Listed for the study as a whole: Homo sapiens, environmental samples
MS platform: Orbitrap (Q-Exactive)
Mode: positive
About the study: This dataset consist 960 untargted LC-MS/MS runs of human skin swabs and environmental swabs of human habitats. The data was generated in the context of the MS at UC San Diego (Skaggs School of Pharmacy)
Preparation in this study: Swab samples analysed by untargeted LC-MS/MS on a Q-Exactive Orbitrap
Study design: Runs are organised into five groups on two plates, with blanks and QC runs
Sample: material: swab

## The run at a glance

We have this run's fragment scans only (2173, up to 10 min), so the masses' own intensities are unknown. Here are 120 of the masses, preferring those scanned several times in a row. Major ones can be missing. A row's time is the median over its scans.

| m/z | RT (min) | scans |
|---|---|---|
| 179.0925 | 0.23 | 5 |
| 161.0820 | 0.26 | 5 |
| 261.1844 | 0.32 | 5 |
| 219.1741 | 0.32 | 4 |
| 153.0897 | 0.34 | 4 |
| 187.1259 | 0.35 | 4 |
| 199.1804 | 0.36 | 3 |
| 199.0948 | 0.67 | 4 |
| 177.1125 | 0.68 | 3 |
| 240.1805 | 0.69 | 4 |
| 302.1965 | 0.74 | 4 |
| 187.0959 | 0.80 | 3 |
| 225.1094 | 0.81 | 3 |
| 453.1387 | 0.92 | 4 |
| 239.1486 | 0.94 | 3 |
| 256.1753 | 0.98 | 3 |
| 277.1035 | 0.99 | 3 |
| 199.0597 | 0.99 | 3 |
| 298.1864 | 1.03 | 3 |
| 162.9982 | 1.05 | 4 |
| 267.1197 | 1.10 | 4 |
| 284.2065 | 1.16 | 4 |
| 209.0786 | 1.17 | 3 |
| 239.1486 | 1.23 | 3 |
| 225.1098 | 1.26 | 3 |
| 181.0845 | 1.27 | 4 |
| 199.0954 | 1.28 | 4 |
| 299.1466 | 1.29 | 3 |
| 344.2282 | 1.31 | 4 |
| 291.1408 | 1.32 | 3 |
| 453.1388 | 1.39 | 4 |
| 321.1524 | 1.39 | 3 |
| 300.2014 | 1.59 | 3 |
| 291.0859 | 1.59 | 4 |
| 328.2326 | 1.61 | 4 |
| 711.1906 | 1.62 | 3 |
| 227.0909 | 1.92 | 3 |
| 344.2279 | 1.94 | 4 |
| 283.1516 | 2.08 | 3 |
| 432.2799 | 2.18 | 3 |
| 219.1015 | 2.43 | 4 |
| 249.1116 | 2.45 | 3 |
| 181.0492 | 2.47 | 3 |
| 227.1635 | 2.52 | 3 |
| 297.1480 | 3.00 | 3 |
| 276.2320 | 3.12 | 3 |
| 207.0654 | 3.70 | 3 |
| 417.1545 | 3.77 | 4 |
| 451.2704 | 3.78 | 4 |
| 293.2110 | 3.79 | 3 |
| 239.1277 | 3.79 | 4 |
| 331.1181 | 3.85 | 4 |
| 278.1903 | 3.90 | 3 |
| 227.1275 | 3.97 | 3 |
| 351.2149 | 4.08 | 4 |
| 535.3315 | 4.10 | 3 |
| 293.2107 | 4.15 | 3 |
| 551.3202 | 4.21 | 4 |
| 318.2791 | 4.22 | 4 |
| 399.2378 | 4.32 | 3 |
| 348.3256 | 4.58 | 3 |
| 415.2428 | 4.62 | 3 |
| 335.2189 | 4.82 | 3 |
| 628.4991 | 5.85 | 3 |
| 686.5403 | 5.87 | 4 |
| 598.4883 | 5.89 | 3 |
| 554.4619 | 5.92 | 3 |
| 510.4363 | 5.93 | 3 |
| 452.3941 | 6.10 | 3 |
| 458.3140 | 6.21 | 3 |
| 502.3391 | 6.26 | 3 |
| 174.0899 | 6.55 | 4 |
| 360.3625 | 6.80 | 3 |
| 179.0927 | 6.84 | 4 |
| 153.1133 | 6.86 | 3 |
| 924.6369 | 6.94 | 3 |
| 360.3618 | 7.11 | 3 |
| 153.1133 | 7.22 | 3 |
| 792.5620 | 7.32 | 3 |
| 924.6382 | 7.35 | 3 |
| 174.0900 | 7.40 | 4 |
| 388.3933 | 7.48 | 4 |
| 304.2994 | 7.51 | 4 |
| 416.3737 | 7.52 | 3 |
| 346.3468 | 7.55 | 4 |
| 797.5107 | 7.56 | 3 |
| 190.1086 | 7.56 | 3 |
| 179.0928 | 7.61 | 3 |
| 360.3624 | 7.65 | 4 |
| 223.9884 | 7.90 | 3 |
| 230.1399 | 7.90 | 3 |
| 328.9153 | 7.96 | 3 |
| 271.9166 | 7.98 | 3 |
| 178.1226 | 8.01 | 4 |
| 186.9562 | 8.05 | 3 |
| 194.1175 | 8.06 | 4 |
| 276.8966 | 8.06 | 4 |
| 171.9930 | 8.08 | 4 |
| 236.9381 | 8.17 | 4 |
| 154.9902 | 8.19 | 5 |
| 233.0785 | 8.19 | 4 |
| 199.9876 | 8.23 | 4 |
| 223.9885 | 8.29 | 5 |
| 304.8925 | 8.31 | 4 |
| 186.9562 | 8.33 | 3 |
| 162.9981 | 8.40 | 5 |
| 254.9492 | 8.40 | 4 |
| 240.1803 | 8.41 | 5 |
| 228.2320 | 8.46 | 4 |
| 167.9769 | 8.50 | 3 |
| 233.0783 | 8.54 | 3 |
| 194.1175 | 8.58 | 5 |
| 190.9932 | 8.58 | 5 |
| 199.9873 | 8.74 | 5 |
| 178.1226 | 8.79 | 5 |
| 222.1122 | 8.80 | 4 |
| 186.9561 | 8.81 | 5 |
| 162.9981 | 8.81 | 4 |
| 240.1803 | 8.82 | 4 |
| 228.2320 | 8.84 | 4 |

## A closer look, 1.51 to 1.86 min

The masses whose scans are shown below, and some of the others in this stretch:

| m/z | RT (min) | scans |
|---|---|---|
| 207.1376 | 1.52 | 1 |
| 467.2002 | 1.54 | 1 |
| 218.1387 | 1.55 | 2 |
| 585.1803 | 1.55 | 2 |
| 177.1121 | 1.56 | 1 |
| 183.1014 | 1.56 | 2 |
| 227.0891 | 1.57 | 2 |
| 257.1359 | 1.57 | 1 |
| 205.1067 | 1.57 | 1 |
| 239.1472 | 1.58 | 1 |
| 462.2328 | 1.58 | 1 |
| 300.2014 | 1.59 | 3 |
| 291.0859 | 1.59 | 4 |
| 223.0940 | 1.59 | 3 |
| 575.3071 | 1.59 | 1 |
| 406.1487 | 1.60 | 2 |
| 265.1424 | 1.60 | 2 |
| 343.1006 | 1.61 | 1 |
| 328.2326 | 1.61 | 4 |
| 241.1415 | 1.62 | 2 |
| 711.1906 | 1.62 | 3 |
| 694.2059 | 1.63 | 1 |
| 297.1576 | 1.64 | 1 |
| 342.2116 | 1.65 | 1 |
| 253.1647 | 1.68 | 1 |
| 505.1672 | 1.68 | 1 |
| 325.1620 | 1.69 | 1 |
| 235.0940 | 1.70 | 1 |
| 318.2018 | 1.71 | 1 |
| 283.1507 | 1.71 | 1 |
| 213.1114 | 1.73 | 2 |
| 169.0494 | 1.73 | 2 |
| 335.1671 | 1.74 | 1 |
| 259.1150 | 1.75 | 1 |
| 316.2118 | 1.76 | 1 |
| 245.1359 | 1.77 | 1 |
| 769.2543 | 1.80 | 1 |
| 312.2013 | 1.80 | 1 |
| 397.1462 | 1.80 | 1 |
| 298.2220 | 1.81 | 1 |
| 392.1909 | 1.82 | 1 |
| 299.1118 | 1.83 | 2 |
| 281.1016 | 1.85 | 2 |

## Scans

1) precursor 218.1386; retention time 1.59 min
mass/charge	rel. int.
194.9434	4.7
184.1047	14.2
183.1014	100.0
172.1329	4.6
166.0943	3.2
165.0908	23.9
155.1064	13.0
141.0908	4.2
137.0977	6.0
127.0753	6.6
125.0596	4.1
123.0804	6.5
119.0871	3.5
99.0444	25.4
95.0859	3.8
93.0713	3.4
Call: Ion C10H20NO4+, likely [M+NH4]+ of C10H16O4; structure open.
Structure candidates for C10H16O4 [M+NH4]+, most likely first: 6,9-dioxo-decanoic acid, CC(=O)CCC(=O)CCCCC(=O)O 18% | something else 82%
Fragment ions: 99.0444 = C5H7O2+ | 123.0804 = C8H11O+ | 125.0596 = C7H9O2+ | 127.0753 = C7H11O2+ (C3H9NO2 lost) | 141.0908 = C8H13O2+ (C2H7NO2 lost) | 155.1064 = C9H15O2+ (CH5NO2 lost) | 165.0908 = C10H13O2+ (2 H2O + NH3 lost) | 172.1329 = C9H18NO2+ (CH2O2 lost) | 183.1014 = C10H15O3+ (H2O + NH3 lost)

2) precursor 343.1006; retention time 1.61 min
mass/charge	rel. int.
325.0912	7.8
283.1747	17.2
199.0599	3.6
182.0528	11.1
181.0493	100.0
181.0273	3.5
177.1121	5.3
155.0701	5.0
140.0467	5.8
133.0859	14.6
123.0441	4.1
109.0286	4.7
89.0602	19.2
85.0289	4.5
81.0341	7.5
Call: Composition C15H19O9+; not identified further.
Fragment ions: 81.0341 = C5H5O+ | 85.0289 = C4H5O2+ | 89.0602 = C4H9O2+ | 109.0286 = C6H5O2+ | 123.0441 = C7H7O2+ | 155.0701 = C8H11O3+ | 181.0493 = C9H9O4+ | 325.0912 = C15H17O8+ (H2O lost)

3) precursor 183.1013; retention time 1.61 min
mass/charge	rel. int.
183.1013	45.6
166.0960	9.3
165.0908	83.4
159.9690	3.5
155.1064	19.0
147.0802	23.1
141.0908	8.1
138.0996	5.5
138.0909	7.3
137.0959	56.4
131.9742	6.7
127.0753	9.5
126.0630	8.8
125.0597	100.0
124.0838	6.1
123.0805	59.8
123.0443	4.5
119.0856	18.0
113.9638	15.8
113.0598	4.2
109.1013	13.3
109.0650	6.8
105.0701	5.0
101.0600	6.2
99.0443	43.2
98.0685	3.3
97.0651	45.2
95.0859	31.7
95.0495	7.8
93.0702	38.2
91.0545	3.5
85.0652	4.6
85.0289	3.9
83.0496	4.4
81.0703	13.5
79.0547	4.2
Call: Elutes with scan 1, and together they fit one molecule, C10H16O4, as [M+NH4]+ there and [M+H-H2O]+ here. The ion is then C10H15O3+.
Fragment ions: 79.0547 = C6H7+ | 81.0703 = C6H9+ | 83.0496 = C5H7O+ | 85.0652 = C5H9O+ (C5H6O2 lost) | 93.0702 = C7H9+ (C3H6O3 lost) | 95.0495 = C6H7O+ (C4H8O2 lost) | 95.0859 = C7H11+ (C3H4O3 lost) | 97.0651 = C6H9O+ (C4H6O2 lost) | 99.0443 = C5H7O2+ (C5H8O lost) | 101.0600 = C5H9O2+ (C5H6O lost) | 105.0701 = C8H9+ (C2H6O3 lost) | 109.0650 = C7H9O+ (C3H6O2 lost) | 109.1013 = C8H13+ (C2H2O3 lost) | 113.0598 = C6H9O2+ (C4H6O lost) | 119.0856 = C9H11+ (CH2O2 + H2O lost) | 123.0443 = C7H7O2+ (C3H8O lost) | 123.0805 = C8H11O+ (C2H4O2 lost) | 125.0597 = C7H9O2+ (C3H6O lost) | 127.0753 = C7H11O2+ (C3H4O lost) | 137.0959 = C9H13O+ (CH2O2 lost) | 141.0908 = C8H13O2+ (C2H2O lost) | 147.0802 = C10H11O+ (2 H2O lost) | 155.1064 = C9H15O2+ (CO lost) | 165.0908 = C10H13O2+ (H2O lost) | 183.1013 = C10H15O3+ precursor

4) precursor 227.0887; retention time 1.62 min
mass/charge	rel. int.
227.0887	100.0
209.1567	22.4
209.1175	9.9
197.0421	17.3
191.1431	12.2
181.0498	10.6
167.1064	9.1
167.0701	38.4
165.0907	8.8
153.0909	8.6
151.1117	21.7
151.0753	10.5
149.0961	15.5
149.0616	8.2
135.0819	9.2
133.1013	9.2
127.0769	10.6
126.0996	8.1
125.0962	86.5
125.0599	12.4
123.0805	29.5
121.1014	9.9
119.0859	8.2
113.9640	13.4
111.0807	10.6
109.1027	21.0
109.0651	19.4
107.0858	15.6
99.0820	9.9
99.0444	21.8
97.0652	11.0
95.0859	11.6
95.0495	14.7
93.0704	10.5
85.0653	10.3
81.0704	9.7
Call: Ion C9H16NaO5+, likely [M+Na]+ of C9H16O5; structure open. Another ion of the same compound would help confirm this.
Fragment ions: 81.0704 = C6H9+ | 85.0653 = C5H9O+ | 93.0704 = C7H9+ | 95.0495 = C6H7O+ | 95.0859 = C7H11+ | 97.0652 = C6H9O+ | 99.0444 = C5H7O2+ | 107.0858 = C8H11+ | 109.0651 = C7H9O+ | 111.0807 = C7H11O+ | 119.0859 = C9H11+ | 123.0805 = C8H11O+ | 125.0599 = C7H9O2+ | 125.0962 = C8H13O+ | 151.0753 = C9H11O2+ | 153.0909 = C9H13O2+ | 167.0701 = C9H11O3+ | 197.0421 = C7H10NaO5+ (C2H6 lost) | 227.0887 = C9H16NaO5+ precursor

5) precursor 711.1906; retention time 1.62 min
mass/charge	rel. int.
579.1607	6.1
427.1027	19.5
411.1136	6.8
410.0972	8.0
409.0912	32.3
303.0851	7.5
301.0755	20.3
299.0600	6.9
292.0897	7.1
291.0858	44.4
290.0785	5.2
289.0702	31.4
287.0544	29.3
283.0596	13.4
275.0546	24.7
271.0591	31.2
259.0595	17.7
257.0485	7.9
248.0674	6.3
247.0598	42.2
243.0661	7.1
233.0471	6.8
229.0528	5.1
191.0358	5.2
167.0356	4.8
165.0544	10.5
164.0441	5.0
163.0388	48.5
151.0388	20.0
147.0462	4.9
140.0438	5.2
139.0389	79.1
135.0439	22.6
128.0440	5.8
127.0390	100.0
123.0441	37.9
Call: Ion C35H35O16+, likely [M+H]+ of C35H34O16; structure open.
Structure candidates for C35H34O16 [M+H]+, most likely first: Oc1cc(O)c2c(c1)OC(c1ccc(O)c(O)c1)C(OC1OCC(O)C(O)C1O)C2c1c(O)cc(O)c2c1OC(c1ccc(O)c(O)c1)C(O)C2 (in silico) 16% | Oc1cc(O)c2c(c1)OC(c1ccc(O)c(O)c1)C(O)C2c1c(OC2OCC(O)C(O)C2O)cc(O)c2c1OC(c1ccc(O)c(O)c1)C(O)C2 6% | something else 78%
Fragment ions: 123.0441 = C7H7O2+ | 127.0390 = C6H7O3+ | 135.0439 = C8H7O2+ | 139.0389 = C7H7O3+ | 151.0388 = C8H7O3+ | 163.0388 = C9H7O3+ | 165.0544 = C9H9O3+ | 243.0661 = C14H11O4+ | 247.0598 = C13H11O5+ | 259.0595 = C14H11O5+ | 275.0546 = C14H11O6+ | 283.0596 = C16H11O5+ | 287.0544 = C15H11O6+ | 289.0702 = C15H13O6+ | 291.0858 = C15H15O6+ | 299.0600 = C9H15O11+ | 301.0755 = C9H17O11+ | 409.0912 = C22H17O8+ | 411.1136 = C15H23O13+ | 427.1027 = C22H19O9+

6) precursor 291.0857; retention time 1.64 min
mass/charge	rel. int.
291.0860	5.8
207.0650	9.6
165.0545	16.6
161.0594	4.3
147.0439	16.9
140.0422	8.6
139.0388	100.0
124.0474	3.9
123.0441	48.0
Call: Putatively epicatechin (C15H14O6, [M+H]+): Oc1cc(O)c2c(c1)OC(c1ccc(O)c(O)c1)C(O)C2 Ambiguous: 3`,4,4`,5,7-Pentahydroxyflavan (Oc1cc(O)c2c(c1)OC(c1ccc(O)c(O)c1)CC2O) fits too.
Fragment ions: 123.0441 = C7H7O2+ | 139.0388 = C7H7O3+ | 147.0439 = C9H7O2+ | 161.0594 = C10H9O2+ | 165.0545 = C9H9O3+ | 207.0650 = C11H11O4+ (C4H4O2 lost) | 291.0860 = C15H15O6+ precursor

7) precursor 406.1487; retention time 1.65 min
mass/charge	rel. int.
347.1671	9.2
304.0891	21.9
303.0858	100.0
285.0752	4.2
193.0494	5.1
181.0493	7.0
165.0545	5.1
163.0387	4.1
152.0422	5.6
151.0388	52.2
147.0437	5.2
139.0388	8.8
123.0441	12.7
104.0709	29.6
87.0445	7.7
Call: Ion C20H24NO8+, likely [M+H]+ of C20H23NO8; structure open.
Structure candidates for C20H23NO8 [M+H]+, most likely first: O=C(O)CCCNCc1c(O)cc(O)c2c1OC(c1ccc(O)c(O)c1)C(O)C2 (in silico) 20% | something else 80%
Fragment ions: 87.0445 = C4H7O2+ | 104.0709 = C4H10NO2+ | 123.0441 = C7H7O2+ | 139.0388 = C7H7O3+ | 147.0437 = C9H7O2+ | 151.0388 = C8H7O3+ | 163.0387 = C9H7O3+ | 165.0545 = C9H9O3+ | 181.0493 = C9H9O4+ | 193.0494 = C10H9O4+ | 285.0752 = C16H13O5+ | 303.0858 = C16H15O6+

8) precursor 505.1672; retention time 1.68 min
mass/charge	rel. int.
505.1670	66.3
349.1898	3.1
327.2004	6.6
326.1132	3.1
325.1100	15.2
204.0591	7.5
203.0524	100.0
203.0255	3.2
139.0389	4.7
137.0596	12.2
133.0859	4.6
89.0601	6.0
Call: Level 3: C23H30O11 | [M+Na]+ | Hovetrichoside A or isomer | c1c(C(OC2OC(CO)C(O)C(O)C2O)C(CO)c2ccc(O)c(OC)c2)ccc(O)c1OC.
Fragment ions: 137.0596 = C8H9O2+ | 203.0524 = C6H12NaO6+ | 325.1100 = C10H22NaO10+ | 505.1670 = C23H30NaO11+ precursor

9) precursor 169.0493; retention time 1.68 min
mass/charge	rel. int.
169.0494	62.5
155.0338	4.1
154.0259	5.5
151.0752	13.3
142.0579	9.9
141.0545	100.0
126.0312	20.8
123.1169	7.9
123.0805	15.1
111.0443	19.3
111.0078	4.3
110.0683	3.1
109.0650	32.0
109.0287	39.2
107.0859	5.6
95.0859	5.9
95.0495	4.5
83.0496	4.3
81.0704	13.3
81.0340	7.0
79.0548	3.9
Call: Composition C8H9O4+; not identified further.
Fragment ions: 81.0340 = C5H5O+ (C3H4O3 lost) | 81.0704 = C6H9+ (C2O4 lost) | 83.0496 = C5H7O+ (C3H2O3 lost) | 95.0495 = C6H7O+ (C2H2O3 lost) | 109.0287 = C6H5O2+ (C2H4O2 lost) | 111.0078 = C5H3O3+ (C3H6O lost) | 111.0443 = C6H7O2+ (C2H2O2 lost) | 126.0312 = C6H6O3+• | 141.0545 = C7H9O3+ (CO lost) | 155.0338 = C7H7O4+ (CH2 lost) | 169.0494 = C8H9O4+ precursor

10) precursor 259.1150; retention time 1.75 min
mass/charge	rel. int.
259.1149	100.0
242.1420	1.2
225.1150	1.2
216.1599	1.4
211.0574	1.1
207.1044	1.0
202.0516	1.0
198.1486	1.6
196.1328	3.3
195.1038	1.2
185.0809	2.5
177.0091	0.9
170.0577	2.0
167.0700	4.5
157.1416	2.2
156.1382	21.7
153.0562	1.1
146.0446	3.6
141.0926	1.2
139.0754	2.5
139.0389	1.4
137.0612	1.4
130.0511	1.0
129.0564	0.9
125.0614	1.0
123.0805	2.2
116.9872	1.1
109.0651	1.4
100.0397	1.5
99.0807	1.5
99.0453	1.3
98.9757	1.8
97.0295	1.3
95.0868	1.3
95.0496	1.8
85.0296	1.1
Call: Best ion formula, uncertain: C10H20NaO6+. May be an in-source fragment.

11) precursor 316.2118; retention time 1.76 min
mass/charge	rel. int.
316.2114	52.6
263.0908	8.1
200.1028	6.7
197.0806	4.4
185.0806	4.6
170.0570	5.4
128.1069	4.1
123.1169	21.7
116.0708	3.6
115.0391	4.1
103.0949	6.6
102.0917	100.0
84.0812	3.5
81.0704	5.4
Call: Ion C16H30NO5+, likely [M+H]+ of C16H29NO5; structure open.
Structure candidates for C16H29NO5 [M+H]+, most likely first: COC(=O)CCC(=O)OCCN1C(C)(C)CC(O)CC1(C)C 13% | something else 87%
Fragment ions: 81.0704 = C6H9+ | 102.0917 = C5H12NO+ | 115.0391 = C5H7O3+ | 123.1169 = C9H15+ | 128.1069 = C7H14NO+ | 185.0806 = C9H13O4+ | 316.2114 = C16H30NO5+ precursor

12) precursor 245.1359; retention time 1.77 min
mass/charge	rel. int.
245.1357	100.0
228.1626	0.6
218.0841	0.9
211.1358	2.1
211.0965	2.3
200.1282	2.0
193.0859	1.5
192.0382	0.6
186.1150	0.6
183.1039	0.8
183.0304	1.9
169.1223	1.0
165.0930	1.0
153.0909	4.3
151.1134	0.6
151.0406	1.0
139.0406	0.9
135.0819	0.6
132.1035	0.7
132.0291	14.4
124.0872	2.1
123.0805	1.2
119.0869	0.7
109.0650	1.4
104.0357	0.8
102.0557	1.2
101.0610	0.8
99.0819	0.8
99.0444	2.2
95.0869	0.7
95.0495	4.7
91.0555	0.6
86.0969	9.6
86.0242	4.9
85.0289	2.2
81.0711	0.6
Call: By mass alone: 124.0872 C6H10N3+, 86.0969 C5H12N+. Possible markers: 86.0969 (leucine or isoleucine immonium).

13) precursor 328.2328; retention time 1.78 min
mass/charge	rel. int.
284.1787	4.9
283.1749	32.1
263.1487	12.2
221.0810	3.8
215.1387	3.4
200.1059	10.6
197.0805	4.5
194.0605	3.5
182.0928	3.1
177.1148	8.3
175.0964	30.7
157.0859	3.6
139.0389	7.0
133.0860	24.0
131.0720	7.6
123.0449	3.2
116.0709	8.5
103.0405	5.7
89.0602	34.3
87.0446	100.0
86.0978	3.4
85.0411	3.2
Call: Ion C14H34NO7+, likely [M+NH4]+ of C14H30O7; structure open.
Fragment ions: 87.0446 = C4H7O2+ | 89.0602 = C4H9O2+ | 139.0389 = C7H7O3+ | 175.0964 = C8H15O4+ | 283.1749 = C12H27O7+ (C2H7N lost)

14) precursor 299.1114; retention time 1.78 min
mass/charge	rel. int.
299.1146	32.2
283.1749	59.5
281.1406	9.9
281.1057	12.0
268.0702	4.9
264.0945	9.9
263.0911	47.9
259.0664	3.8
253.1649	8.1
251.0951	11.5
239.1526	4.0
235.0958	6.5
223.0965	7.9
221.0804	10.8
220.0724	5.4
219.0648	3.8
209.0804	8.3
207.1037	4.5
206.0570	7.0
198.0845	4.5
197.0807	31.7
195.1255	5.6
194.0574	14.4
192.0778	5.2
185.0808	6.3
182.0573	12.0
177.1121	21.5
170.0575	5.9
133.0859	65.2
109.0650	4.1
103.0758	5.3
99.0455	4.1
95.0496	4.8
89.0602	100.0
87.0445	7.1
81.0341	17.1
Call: Ion C14H19O7+, likely [M+H]+ of C14H18O7; structure open.
Fragment ions: 81.0341 = C5H5O+ | 87.0445 = C4H7O2+ | 89.0602 = C4H9O2+ | 95.0496 = C6H7O+ | 103.0758 = C5H11O2+ | 109.0650 = C7H9O+ | 182.0573 = C9H10O4+• | 185.0808 = C9H13O4+ | 194.0574 = C10H10O4+• | 197.0807 = C10H13O4+ | 209.0804 = C11H13O4+ (C3H6O3 lost) | 221.0804 = C12H13O4+ (C2H6O3 lost) | 223.0965 = C12H15O4+ (C2H4O3 lost) | 235.0958 = C13H15O4+ (CH2O2 + H2O lost) | 263.0911 = C14H15O5+ (2 H2O lost) | 299.1146 = C14H19O7+ precursor

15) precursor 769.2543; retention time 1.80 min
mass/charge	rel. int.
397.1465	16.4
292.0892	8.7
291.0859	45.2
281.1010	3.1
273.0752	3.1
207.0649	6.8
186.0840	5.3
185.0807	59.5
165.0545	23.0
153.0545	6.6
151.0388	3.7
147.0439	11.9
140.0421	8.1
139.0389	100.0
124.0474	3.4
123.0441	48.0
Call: Best ion formula, uncertain: C35H45O19+.
Fragment ions: 123.0441 = C7H7O2+ | 139.0389 = C7H7O3+ | 147.0439 = C9H7O2+ | 153.0545 = C8H9O3+ | 165.0545 = C9H9O3+ | 185.0807 = C9H13O4+ | 207.0649 = C11H11O4+ | 291.0859 = C15H15O6+

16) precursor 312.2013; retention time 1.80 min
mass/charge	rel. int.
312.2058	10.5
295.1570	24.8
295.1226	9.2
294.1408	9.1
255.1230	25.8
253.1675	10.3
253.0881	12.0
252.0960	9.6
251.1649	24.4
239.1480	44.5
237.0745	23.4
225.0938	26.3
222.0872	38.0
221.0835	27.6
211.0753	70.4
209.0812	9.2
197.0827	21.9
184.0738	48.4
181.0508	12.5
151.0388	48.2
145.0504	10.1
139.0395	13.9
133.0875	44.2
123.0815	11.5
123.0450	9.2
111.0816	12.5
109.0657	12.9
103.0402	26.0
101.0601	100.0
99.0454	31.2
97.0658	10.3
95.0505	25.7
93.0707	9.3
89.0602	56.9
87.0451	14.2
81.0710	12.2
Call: By mass alone: 101.0601 C5H9O2+, 89.0602 C4H9O2+. Possible markers: 89.0602 (polyethylene glycol unit).

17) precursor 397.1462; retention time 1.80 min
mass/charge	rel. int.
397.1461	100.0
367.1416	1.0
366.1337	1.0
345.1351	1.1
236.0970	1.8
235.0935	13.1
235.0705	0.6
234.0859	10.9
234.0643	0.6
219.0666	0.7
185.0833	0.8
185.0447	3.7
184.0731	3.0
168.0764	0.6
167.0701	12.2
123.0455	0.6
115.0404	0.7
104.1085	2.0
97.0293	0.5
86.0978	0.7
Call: Ion C17H26NaO9+, likely [M+Na]+ of C17H26O9; structure open.
Structure candidates for C17H26O9 [M+Na]+, most likely first: Dihydrosyringin, COc1cc(CCCO)cc(OC)c1OC1OC(CO)C(O)C(O)C1O 25% | something else 75%
Fragment ions: 167.0701 = C9H11O3+ | 185.0447 = C8H9O5+ | 234.0859 = C11H15NaO4+• | 235.0935 = C11H16NaO4+ | 397.1461 = C17H26NaO9+ precursor

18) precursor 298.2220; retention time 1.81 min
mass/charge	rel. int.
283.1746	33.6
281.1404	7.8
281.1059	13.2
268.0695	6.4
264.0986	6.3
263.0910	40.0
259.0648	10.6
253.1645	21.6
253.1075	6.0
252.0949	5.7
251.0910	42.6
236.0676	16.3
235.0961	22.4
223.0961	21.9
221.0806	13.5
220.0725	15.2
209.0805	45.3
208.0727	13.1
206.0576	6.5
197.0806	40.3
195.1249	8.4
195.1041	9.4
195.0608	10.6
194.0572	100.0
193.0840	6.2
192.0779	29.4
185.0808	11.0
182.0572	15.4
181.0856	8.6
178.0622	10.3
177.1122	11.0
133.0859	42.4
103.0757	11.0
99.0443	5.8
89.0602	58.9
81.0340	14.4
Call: Composition C13H32NO6+; not identified further. This scan alone may not settle the call. Much of the strong signal is not assigned to this ion.

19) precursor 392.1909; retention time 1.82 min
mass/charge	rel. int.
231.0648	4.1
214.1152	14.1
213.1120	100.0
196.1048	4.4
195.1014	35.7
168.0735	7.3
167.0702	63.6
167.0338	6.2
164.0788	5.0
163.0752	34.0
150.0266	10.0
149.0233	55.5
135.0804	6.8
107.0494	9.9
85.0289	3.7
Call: Comes out with scan 17, and together they fit one molecule, C17H26O9, as [M+Na]+ there and [M+NH4]+ here. Tentatively Dihydrosyringin, COc1cc(CCCO)cc(OC)c1OC1OC(CO)C(O)C(O)C1O or a related isomer (C17H26O9, [M+NH4]+). Likely class: Organooxygen compounds.
Fragment ions: 107.0494 = C7H7O+ | 135.0804 = C9H11O+ | 149.0233 = C8H5O3+ | 163.0752 = C10H11O2+ | 167.0338 = C8H7O4+ | 167.0702 = C9H11O3+ | 195.1014 = C11H15O3+ | 213.1120 = C11H17O4+

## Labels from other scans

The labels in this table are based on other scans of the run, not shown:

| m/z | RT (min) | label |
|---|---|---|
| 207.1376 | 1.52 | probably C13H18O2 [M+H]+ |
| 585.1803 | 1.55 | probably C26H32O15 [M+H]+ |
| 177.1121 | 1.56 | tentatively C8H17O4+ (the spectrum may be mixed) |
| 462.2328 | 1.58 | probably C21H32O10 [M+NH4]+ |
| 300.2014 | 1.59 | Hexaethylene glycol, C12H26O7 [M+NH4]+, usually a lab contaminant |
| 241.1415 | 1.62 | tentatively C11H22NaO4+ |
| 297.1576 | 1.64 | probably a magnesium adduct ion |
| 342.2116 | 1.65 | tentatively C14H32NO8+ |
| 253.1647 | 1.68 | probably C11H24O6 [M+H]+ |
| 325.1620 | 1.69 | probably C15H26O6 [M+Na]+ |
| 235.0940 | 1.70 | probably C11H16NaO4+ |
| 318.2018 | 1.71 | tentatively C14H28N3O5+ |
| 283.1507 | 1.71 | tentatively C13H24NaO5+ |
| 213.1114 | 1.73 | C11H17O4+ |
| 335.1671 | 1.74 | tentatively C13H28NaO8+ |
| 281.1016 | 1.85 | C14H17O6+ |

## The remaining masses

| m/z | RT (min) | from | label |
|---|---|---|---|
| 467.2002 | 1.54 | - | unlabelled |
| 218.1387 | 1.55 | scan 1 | probably C10H16O4 [M+NH4]+ |
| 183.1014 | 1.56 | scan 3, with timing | probably [M+H-H2O]+ of the molecule that gives 218.1387 (C10H16O4) |
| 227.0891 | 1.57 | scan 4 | probably C9H16O5 [M+Na]+ |
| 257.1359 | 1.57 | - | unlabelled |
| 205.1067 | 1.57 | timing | probably [M+H]+ of the molecule that gives 227.0891 (C9H16O5) |
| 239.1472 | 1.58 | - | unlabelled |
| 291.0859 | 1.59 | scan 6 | putatively epicatechin or an isomer, C15H14O6 [M+H]+ |
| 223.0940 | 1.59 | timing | probably [M+Na]+ of the molecule that gives 218.1387 (C10H16O4) |
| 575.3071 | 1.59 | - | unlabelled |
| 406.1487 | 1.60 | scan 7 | probably C20H23NO8 [M+H]+ |
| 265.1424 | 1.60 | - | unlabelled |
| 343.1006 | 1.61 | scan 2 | C15H19O9+ |
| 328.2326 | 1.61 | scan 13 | probably C14H30O7 [M+NH4]+, in a PEG-type series, so probably a contaminant |
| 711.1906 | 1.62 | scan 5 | probably C35H34O16 [M+H]+ |
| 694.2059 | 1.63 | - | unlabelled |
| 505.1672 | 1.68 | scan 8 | tentatively Hovetrichoside A or an isomer, C23H30O11 [M+Na]+ |
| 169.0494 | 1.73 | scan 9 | C8H9O4+ |
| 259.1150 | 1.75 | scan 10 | tentatively C10H20NaO6+ |
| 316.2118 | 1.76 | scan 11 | probably C16H29NO5 [M+H]+ |
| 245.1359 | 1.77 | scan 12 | unlabelled |
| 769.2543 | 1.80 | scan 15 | tentatively C35H45O19+ |
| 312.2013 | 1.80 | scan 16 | unlabelled |
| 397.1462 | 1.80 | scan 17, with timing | probably [M+Na]+ of the molecule that gives 392.1909 (tentatively Dihydrosyringin or an isomer) |
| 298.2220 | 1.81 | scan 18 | probably C13H32NO6+ (the spectrum may be mixed) |
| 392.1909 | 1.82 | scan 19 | tentatively Dihydrosyringin or an isomer, C17H26O9 [M+NH4]+ |
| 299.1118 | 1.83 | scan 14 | probably C14H18O7 [M+H]+ |

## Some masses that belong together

- At 1.55 min, 3 masses probably come from one molecule, C10H16O4: 218.1387 [M+NH4]+, 223.0940 [M+Na]+ and 183.1014 [M+H-H2O]+.
- At 1.57 min, 2 masses probably come from one molecule, C9H16O5: 227.0891 [M+Na]+ and 205.1067 [M+H]+.
- At 1.82 min, 2 masses probably come from one molecule, tentatively Dihydrosyringin or an isomer (C17H26O9): 392.1909 [M+NH4]+ and 397.1462 [M+Na]+.